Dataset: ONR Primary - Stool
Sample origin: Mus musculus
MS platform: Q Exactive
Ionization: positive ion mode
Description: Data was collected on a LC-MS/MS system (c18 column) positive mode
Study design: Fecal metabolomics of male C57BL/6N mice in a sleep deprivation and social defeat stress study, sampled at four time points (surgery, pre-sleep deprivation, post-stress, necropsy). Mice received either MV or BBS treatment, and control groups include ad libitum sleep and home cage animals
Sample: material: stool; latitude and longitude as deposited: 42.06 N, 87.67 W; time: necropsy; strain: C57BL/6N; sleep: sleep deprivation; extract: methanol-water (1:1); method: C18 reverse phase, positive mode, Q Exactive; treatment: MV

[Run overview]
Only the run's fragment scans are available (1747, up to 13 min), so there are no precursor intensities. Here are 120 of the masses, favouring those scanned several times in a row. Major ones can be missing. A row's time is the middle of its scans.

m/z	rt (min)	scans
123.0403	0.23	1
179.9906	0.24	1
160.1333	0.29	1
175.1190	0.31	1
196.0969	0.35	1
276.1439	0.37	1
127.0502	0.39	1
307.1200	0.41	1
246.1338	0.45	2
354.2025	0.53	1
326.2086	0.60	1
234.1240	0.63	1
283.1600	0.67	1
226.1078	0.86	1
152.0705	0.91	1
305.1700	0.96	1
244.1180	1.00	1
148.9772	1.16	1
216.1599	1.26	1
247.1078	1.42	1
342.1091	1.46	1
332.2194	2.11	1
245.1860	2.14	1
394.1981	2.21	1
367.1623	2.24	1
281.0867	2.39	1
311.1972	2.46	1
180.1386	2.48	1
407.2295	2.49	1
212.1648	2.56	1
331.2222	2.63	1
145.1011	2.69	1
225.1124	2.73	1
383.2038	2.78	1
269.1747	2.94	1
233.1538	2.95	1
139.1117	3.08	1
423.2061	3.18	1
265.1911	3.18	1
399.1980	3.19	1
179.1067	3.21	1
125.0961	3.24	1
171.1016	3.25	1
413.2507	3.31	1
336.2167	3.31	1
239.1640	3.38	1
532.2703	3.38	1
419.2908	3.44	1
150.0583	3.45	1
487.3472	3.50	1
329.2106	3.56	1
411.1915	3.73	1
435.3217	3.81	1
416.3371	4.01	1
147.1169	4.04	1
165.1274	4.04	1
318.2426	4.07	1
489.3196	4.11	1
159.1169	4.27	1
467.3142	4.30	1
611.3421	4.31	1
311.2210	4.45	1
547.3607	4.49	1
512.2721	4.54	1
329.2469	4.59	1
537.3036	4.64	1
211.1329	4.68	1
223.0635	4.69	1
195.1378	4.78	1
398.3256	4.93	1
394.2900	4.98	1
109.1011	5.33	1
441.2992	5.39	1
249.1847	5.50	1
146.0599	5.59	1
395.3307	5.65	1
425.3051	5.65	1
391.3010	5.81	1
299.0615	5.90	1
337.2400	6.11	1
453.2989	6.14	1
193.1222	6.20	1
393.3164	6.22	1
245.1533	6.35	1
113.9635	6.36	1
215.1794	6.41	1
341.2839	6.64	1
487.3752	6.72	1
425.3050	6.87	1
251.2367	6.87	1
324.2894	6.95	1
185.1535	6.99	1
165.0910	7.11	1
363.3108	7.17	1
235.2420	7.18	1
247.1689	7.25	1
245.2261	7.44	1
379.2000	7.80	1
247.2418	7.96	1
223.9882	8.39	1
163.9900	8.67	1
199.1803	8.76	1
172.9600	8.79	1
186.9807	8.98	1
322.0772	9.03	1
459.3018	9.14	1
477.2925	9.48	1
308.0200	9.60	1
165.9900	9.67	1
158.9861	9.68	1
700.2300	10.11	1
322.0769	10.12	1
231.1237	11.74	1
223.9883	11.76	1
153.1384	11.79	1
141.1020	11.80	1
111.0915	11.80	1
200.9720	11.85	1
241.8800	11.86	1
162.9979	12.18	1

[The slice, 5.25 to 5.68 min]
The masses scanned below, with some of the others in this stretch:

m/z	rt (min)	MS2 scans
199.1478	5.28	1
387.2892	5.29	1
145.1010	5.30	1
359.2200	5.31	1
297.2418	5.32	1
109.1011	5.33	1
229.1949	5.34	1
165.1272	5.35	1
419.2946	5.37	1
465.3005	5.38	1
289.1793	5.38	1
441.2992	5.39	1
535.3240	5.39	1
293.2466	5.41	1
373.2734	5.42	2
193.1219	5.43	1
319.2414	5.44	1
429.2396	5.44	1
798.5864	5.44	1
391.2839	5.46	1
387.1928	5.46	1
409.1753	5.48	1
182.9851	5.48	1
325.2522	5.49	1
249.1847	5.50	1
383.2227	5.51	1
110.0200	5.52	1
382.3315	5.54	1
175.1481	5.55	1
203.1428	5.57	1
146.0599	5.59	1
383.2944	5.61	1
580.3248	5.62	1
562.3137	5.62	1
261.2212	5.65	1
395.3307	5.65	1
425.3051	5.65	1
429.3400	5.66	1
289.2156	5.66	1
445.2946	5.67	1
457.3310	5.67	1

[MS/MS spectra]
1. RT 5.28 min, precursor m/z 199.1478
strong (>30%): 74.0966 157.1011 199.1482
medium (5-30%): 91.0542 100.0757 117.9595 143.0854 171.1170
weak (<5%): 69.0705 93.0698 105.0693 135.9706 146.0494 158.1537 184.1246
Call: Tentative composition C15H19+. May be an in-source fragment. (p = 0.64).
Peak formulas, by exact mass:
69.0705 C5H9+
91.0542 C7H7+
93.0698 C7H9+
105.0693 C8H9+
143.0854 C11H11+
157.1011 C12H13+
171.1170 C13H15+
199.1482 C15H19+ precursor

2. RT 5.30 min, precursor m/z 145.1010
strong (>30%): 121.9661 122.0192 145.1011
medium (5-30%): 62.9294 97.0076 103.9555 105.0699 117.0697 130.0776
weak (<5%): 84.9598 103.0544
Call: Tentative composition C11H13+. May be an in-source fragment. Some main peaks are unassigned, so the spectrum may be mixed.

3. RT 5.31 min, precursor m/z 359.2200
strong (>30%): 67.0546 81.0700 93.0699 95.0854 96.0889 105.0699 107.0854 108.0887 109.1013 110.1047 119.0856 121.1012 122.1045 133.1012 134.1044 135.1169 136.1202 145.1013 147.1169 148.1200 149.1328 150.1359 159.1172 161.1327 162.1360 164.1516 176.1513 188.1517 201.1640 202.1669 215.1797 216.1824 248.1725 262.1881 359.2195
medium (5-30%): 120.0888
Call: Tentative composition C20H32NaO4+. Another ion of the same compound would help confirm this. (p = 0.57).
Peak formulas, by exact mass:
67.0546 C5H7+
81.0700 C6H9+
93.0699 C7H9+
95.0854 C7H11+
105.0699 C8H9+
107.0854 C8H11+
109.1013 C8H13+
119.0856 C9H11+
121.1012 C9H13+
133.1012 C10H13+
135.1169 C10H15+
145.1013 C11H13+
147.1169 C11H15+
149.1328 C11H17+
159.1172 C12H15+
161.1327 C12H17+
201.1640 C15H21+
215.1797 C16H23+
359.2195 C20H32NaO4+ precursor

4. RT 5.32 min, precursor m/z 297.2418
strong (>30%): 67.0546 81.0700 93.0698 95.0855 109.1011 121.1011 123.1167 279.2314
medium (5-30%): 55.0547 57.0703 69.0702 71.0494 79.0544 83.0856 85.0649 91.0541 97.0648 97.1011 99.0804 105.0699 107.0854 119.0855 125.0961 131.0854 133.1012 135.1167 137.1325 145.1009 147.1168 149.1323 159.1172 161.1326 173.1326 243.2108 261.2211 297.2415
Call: A weak lead: FA 18:1;O2, C18H34O4, [M+H-H2O]+. (p = 0.55).
Peak formulas, by exact mass:
55.0547 C4H7+
57.0703 C4H9+
67.0546 C5H7+
69.0702 C5H9+
71.0494 C4H7O+
79.0544 C6H7+
81.0700 C6H9+
83.0856 C6H11+
85.0649 C5H9O+
91.0541 C7H7+
93.0698 C7H9+
95.0855 C7H11+
97.0648 C6H9O+
97.1011 C7H13+
99.0804 C6H11O+
105.0699 C8H9+
107.0854 C8H11+
109.1011 C8H13+
119.0855 C9H11+
121.1011 C9H13+
123.1167 C9H15+
125.0961 C8H13O+
131.0854 C10H11+
133.1012 C10H13+
135.1167 C10H15+
137.1325 C10H17+
145.1009 C11H13+
147.1168 C11H15+
149.1323 C11H17+
159.1172 C12H15+
161.1326 C12H17+
243.2108 C18H27+
261.2211 C18H29O+
279.2314 C18H31O2+
297.2415 C18H33O3+ precursor

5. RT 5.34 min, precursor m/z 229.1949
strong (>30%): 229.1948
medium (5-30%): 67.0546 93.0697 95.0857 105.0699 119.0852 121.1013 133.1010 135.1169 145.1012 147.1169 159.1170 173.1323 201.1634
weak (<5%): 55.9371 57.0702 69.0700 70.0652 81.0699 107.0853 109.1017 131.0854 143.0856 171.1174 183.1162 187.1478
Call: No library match. No confident formula. Neutral losses: C2H4 to 201.1634, C3H6 to 187.1478, C4H8 to 173.1323. By mass alone: 173.1323 C13H17+, 171.1174 C13H15+, 159.1170 C12H15+, 147.1169 C11H15+, 145.1012 C11H13+, 143.0856 C11H11+, 135.1169 C10H15+, 133.1010 C10H13+, 131.0854 C10H11+, 121.1013 C9H13+, 119.0852 C9H11+, 109.1017 C8H13+, 107.0853 C8H11+, 105.0699 C8H9+, 95.0857 C7H11+, 93.0697 C7H9+, 81.0699 C6H9+, 69.0700 C5H9+, 67.0546 C5H7+, 57.0702 C4H9+.

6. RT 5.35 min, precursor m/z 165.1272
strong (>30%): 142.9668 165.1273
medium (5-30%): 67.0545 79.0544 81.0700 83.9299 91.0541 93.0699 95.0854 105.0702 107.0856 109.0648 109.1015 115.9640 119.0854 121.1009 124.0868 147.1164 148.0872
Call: The ion is C11H17O+. (p = 1.00).
Peak formulas, by exact mass:
67.0545 C5H7+
79.0544 C6H7+
81.0700 C6H9+
91.0541 C7H7+
93.0699 C7H9+
95.0854 C7H11+
105.0702 C8H9+
107.0856 C8H11+
109.0648 C7H9O+
109.1015 C8H13+
119.0854 C9H11+
121.1009 C9H13+
147.1164 C11H15+
165.1273 C11H17O+ precursor

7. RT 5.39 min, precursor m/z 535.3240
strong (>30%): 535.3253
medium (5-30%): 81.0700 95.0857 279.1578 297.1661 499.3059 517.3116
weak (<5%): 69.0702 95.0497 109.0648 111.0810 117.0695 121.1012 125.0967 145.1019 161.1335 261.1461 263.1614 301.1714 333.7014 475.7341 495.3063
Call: Tentative composition C28H48NaO8+. (p = 0.65).
Peak formulas, by exact mass:
69.0702 C5H9+
81.0700 C6H9+
95.0497 C6H7O+
95.0857 C7H11+
109.0648 C7H9O+
111.0810 C7H11O+
117.0695 C9H9+
121.1012 C9H13+
125.0967 C8H13O+
145.1019 C11H13+
161.1335 C12H17+
261.1461 C14H22NaO3+
263.1614 C14H24NaO3+
297.1661 C14H26NaO5+
517.3116 C28H46NaO7+
535.3253 C28H48NaO8+ precursor

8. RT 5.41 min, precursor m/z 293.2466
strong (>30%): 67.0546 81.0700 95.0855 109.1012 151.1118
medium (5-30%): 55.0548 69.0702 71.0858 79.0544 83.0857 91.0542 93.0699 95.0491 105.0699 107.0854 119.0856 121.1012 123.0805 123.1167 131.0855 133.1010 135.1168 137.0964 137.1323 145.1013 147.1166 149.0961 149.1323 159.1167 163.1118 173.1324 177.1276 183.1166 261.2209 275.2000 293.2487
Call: A weak lead: FA 18:3 methyl ester, C19H32O2, [M+H]+. (p = 0.83).
Peak formulas, by exact mass:
55.0548 C4H7+
67.0546 C5H7+
69.0702 C5H9+
71.0858 C5H11+
79.0544 C6H7+
81.0700 C6H9+
83.0857 C6H11+
91.0542 C7H7+
93.0699 C7H9+
95.0491 C6H7O+
95.0855 C7H11+
105.0699 C8H9+
107.0854 C8H11+
109.1012 C8H13+
119.0856 C9H11+
121.1012 C9H13+
123.0805 C8H11O+
123.1167 C9H15+
131.0855 C10H11+
133.1010 C10H13+
135.1168 C10H15+
137.0964 C9H13O+
137.1323 C10H17+
145.1013 C11H13+
147.1166 C11H15+
149.0961 C10H13O+
149.1323 C11H17+
151.1118 C10H15O+
159.1167 C12H15+
163.1118 C11H15O+
177.1276 C12H17O+
261.2209 C18H29O+
293.2487 C19H33O2+ precursor

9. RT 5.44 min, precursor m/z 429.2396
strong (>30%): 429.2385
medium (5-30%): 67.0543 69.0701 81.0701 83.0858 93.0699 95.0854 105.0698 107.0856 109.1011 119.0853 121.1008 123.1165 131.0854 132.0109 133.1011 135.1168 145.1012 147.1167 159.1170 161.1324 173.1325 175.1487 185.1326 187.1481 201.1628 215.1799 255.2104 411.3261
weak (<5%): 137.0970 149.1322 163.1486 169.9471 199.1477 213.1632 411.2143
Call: [M+K]+ of C24H38O4; probably 12-Ketolithocholic acid, CC(CCC(=O)O)C1CCC2C3CCC4CC(O)CCC4(C)C3CC(=O)C12C or a near isomer. (p = 0.77). Class: Steroids and steroid derivatives. Another ion of the same compound would help confirm this.
Peak formulas, by exact mass:
67.0543 C5H7+
69.0701 C5H9+
81.0701 C6H9+
83.0858 C6H11+
93.0699 C7H9+
95.0854 C7H11+
105.0698 C8H9+
107.0856 C8H11+
109.1011 C8H13+
119.0853 C9H11+
121.1008 C9H13+
123.1165 C9H15+
131.0854 C10H11+
133.1011 C10H13+
135.1168 C10H15+
137.0970 C9H13O+
145.1012 C11H13+
147.1167 C11H15+
149.1322 C11H17+
159.1170 C12H15+
161.1324 C12H17+
163.1486 C12H19+
173.1325 C13H17+
175.1487 C13H19+
185.1326 C14H17+
187.1481 C14H19+
199.1477 C15H19+
213.1632 C16H21+
215.1799 C16H23+
255.2104 C19H27+
429.2385 C24H38KO4+ precursor

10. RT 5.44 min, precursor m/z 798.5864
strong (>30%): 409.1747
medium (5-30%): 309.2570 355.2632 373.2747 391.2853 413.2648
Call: [2M+NH4]+ of C24H38O4; probably 12-Ketolithocholic acid, CC(CCC(=O)O)C1CCC2C3CCC4CC(O)CCC4(C)C3CC(=O)C12C or a near isomer. (p = 0.76). Class: Steroids and steroid derivatives. Another ion of the same compound would help confirm this.
Peak formulas, by exact mass:
309.2570 C23H33+
355.2632 C24H35O2+
373.2747 C24H37O3+
391.2853 C24H39O4+
409.1747 C20H27NO8+•

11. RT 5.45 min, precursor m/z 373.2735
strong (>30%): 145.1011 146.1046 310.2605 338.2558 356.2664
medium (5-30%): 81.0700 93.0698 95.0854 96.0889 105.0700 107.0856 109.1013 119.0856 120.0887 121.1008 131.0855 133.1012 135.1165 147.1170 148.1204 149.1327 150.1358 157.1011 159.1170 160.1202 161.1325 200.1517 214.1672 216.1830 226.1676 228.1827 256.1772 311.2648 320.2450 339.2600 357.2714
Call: Tentative composition C24H37O3+. Some main peaks are unassigned, so the spectrum may be mixed.

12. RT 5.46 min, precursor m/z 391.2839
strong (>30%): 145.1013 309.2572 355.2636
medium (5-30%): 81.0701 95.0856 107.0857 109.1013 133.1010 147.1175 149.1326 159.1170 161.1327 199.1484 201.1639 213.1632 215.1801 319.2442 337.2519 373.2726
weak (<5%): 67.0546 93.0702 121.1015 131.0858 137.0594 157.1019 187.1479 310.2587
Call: Comes out with scan 9, and together they fit one molecule, C24H38O4, as [M+K]+ there and [M+H]+ here. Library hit: 12-Ketolithocholic acid; C24H38O4; [M+H]+; CC(CCC(=O)O)C1CCC2C3CCC4CC(O)CCC4(C)C3CC(=O)C12C. Belongs to Steroids and steroid derivatives.
Peak formulas, by exact mass:
67.0546 C5H7+
81.0701 C6H9+
93.0702 C7H9+
95.0856 C7H11+
107.0857 C8H11+
109.1013 C8H13+
121.1015 C9H13+
131.0858 C10H11+
133.1010 C10H13+
145.1013 C11H13+
147.1175 C11H15+
149.1326 C11H17+
157.1019 C12H13+
159.1170 C12H15+
161.1327 C12H17+
187.1479 C14H19+
199.1484 C15H19+
201.1639 C15H21+
213.1632 C16H21+
215.1801 C16H23+
309.2572 C23H33+
337.2519 C24H33O+
355.2636 C24H35O2+
373.2726 C24H37O3+

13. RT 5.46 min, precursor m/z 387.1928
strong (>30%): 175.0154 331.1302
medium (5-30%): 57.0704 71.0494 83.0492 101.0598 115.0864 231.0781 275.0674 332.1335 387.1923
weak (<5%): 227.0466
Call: Tentative composition C21H27N2O5+. (p = 0.75).
Peak formulas, by exact mass:
57.0704 C4H9+
71.0494 C4H7O+
83.0492 C5H7O+
101.0598 C5H9O2+
115.0864 C5H11N2O+
275.0674 C13H11N2O5+
331.1302 C17H19N2O5+
387.1923 C21H27N2O5+ precursor

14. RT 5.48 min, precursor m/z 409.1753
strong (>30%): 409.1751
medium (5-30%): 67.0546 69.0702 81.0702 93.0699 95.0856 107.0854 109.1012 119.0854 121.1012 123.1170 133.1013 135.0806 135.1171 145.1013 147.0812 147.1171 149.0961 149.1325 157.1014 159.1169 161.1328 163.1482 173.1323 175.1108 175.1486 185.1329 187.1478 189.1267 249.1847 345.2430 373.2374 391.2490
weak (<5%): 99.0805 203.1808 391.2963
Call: Tentative composition C21H26N2NaO5+. Another ion of the same compound would help confirm this. (p = 0.70).
Peak formulas, by exact mass:
67.0546 C5H7+
69.0702 C5H9+
81.0702 C6H9+
93.0699 C7H9+
95.0856 C7H11+
99.0805 C6H11O+
107.0854 C8H11+
109.1012 C8H13+
119.0854 C9H11+
121.1012 C9H13+
123.1170 C9H15+
133.1013 C10H13+
135.0806 C9H11O+
135.1171 C10H15+
145.1013 C11H13+
147.0812 C10H11O+
147.1171 C11H15+
149.0961 C10H13O+
149.1325 C11H17+
157.1014 C12H13+
159.1169 C12H15+
161.1328 C12H17+
163.1482 C12H19+
173.1323 C13H17+
175.1108 C12H15O+
175.1486 C13H19+
185.1329 C14H17+
187.1478 C14H19+
189.1267 C13H17O+
409.1751 C21H26N2NaO5+ precursor

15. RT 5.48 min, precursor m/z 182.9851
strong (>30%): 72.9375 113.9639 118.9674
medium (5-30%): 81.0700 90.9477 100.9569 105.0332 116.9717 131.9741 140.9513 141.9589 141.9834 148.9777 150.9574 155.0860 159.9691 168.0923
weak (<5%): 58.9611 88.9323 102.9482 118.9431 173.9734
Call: Reads as inorganic or metal-containing ion. (p = 0.80)

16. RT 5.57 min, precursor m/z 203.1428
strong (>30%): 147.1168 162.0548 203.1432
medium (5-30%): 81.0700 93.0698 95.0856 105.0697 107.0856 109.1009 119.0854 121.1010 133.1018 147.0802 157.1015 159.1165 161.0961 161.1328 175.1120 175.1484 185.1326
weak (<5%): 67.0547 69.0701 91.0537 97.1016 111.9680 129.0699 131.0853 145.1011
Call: The ion is C14H19O+. (p = 1.00).
Peak formulas, by exact mass:
67.0547 C5H7+
69.0701 C5H9+
81.0700 C6H9+
91.0537 C7H7+
93.0698 C7H9+
95.0856 C7H11+
97.1016 C7H13+
105.0697 C8H9+
107.0856 C8H11+
109.1009 C8H13+
119.0854 C9H11+
121.1010 C9H13+
129.0699 C10H9+
131.0853 C10H11+
133.1018 C10H13+
145.1011 C11H13+
147.0802 C10H11O+
147.1168 C11H15+
157.1015 C12H13+
159.1165 C12H15+
161.0961 C11H13O+
161.1328 C12H17+
175.1120 C12H15O+
175.1484 C13H19+
185.1326 C14H17+
203.1432 C14H19O+ precursor

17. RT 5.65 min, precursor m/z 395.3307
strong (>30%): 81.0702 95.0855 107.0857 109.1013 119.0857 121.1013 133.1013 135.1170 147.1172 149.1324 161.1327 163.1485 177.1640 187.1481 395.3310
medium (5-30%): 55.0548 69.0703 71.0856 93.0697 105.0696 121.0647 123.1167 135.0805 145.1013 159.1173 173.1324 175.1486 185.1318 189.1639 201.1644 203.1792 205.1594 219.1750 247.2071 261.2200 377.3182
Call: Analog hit: Allobetulin | CC1(C)CCC23CCC4(C)C(CCC5C6(C)CCC(O)C(C)(C)C6CCC54C)C2C1OC3 | [M+H-H2O]+ | delta -30.0470 | -C2H6. (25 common, 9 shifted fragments) Ion formula C28H43O+. Treat the relationship as a lead only.
Peak formulas, by exact mass:
55.0548 C4H7+
69.0703 C5H9+
81.0702 C6H9+
93.0697 C7H9+
95.0855 C7H11+
105.0696 C8H9+
107.0857 C8H11+
109.1013 C8H13+
119.0857 C9H11+
121.1013 C9H13+
123.1167 C9H15+
133.1013 C10H13+
135.1170 C10H15+
145.1013 C11H13+
147.1172 C11H15+
149.1324 C11H17+
159.1173 C12H15+
161.1327 C12H17+
163.1485 C12H19+
173.1324 C13H17+
175.1486 C13H19+
177.1640 C13H21+
185.1318 C14H17+
187.1481 C14H19+
189.1639 C14H21+
201.1644 C15H21+
203.1792 C15H23+
205.1594 C14H21O+
395.3310 C28H43O+ precursor

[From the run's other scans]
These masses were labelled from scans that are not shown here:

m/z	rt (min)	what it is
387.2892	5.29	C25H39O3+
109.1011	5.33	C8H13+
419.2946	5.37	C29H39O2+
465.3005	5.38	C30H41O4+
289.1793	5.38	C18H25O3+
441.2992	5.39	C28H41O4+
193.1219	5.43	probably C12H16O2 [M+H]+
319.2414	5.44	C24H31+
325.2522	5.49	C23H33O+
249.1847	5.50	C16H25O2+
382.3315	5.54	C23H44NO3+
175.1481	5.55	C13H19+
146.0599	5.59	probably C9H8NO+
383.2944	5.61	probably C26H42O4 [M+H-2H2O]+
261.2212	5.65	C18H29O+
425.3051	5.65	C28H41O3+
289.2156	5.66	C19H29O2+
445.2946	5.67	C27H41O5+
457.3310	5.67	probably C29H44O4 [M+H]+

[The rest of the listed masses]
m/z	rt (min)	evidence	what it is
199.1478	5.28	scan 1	tentatively C15H19+
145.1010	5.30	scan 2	tentatively C11H13+ (the spectrum may be mixed)
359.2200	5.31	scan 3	tentatively C20H32NaO4+
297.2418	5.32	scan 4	tentatively FA 18:1;O2, C18H34O4 [M+H-H2O]+
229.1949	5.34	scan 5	not assigned
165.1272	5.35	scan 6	C11H17O+
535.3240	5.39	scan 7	tentatively C28H48NaO8+
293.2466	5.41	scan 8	tentatively FA 18:3 methyl ester, C19H32O2 [M+H]+
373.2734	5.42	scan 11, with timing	probably [M+H-H2O]+ of the molecule that gives 391.2839 (putatively 12-Ketolithocholic acid)
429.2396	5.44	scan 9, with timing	probably [M+K]+ of the molecule that gives 391.2839 (putatively 12-Ketolithocholic acid)
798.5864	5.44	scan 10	likely 12-Ketolithocholic acid or an isomer, C24H38O4 [2M+NH4]+
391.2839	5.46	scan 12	putatively 12-Ketolithocholic acid, C24H38O4 [M+H]+
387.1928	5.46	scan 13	tentatively C21H27N2O5+
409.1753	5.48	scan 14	tentatively C21H26N2NaO5+
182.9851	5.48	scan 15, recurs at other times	probably an inorganic or metal-containing ion (perhaps background, or a peak's tail)
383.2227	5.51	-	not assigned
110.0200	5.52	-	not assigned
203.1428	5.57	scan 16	C14H19O+
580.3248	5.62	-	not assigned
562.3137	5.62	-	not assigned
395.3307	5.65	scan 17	C28H43O+
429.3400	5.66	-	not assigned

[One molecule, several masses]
- At 5.46 min, 3 masses probably come from one molecule, putatively 12-Ketolithocholic acid (C24H38O4): 391.2839 [M+H]+, 429.2396 [M+K]+ and 373.2734 [M+H-H2O]+.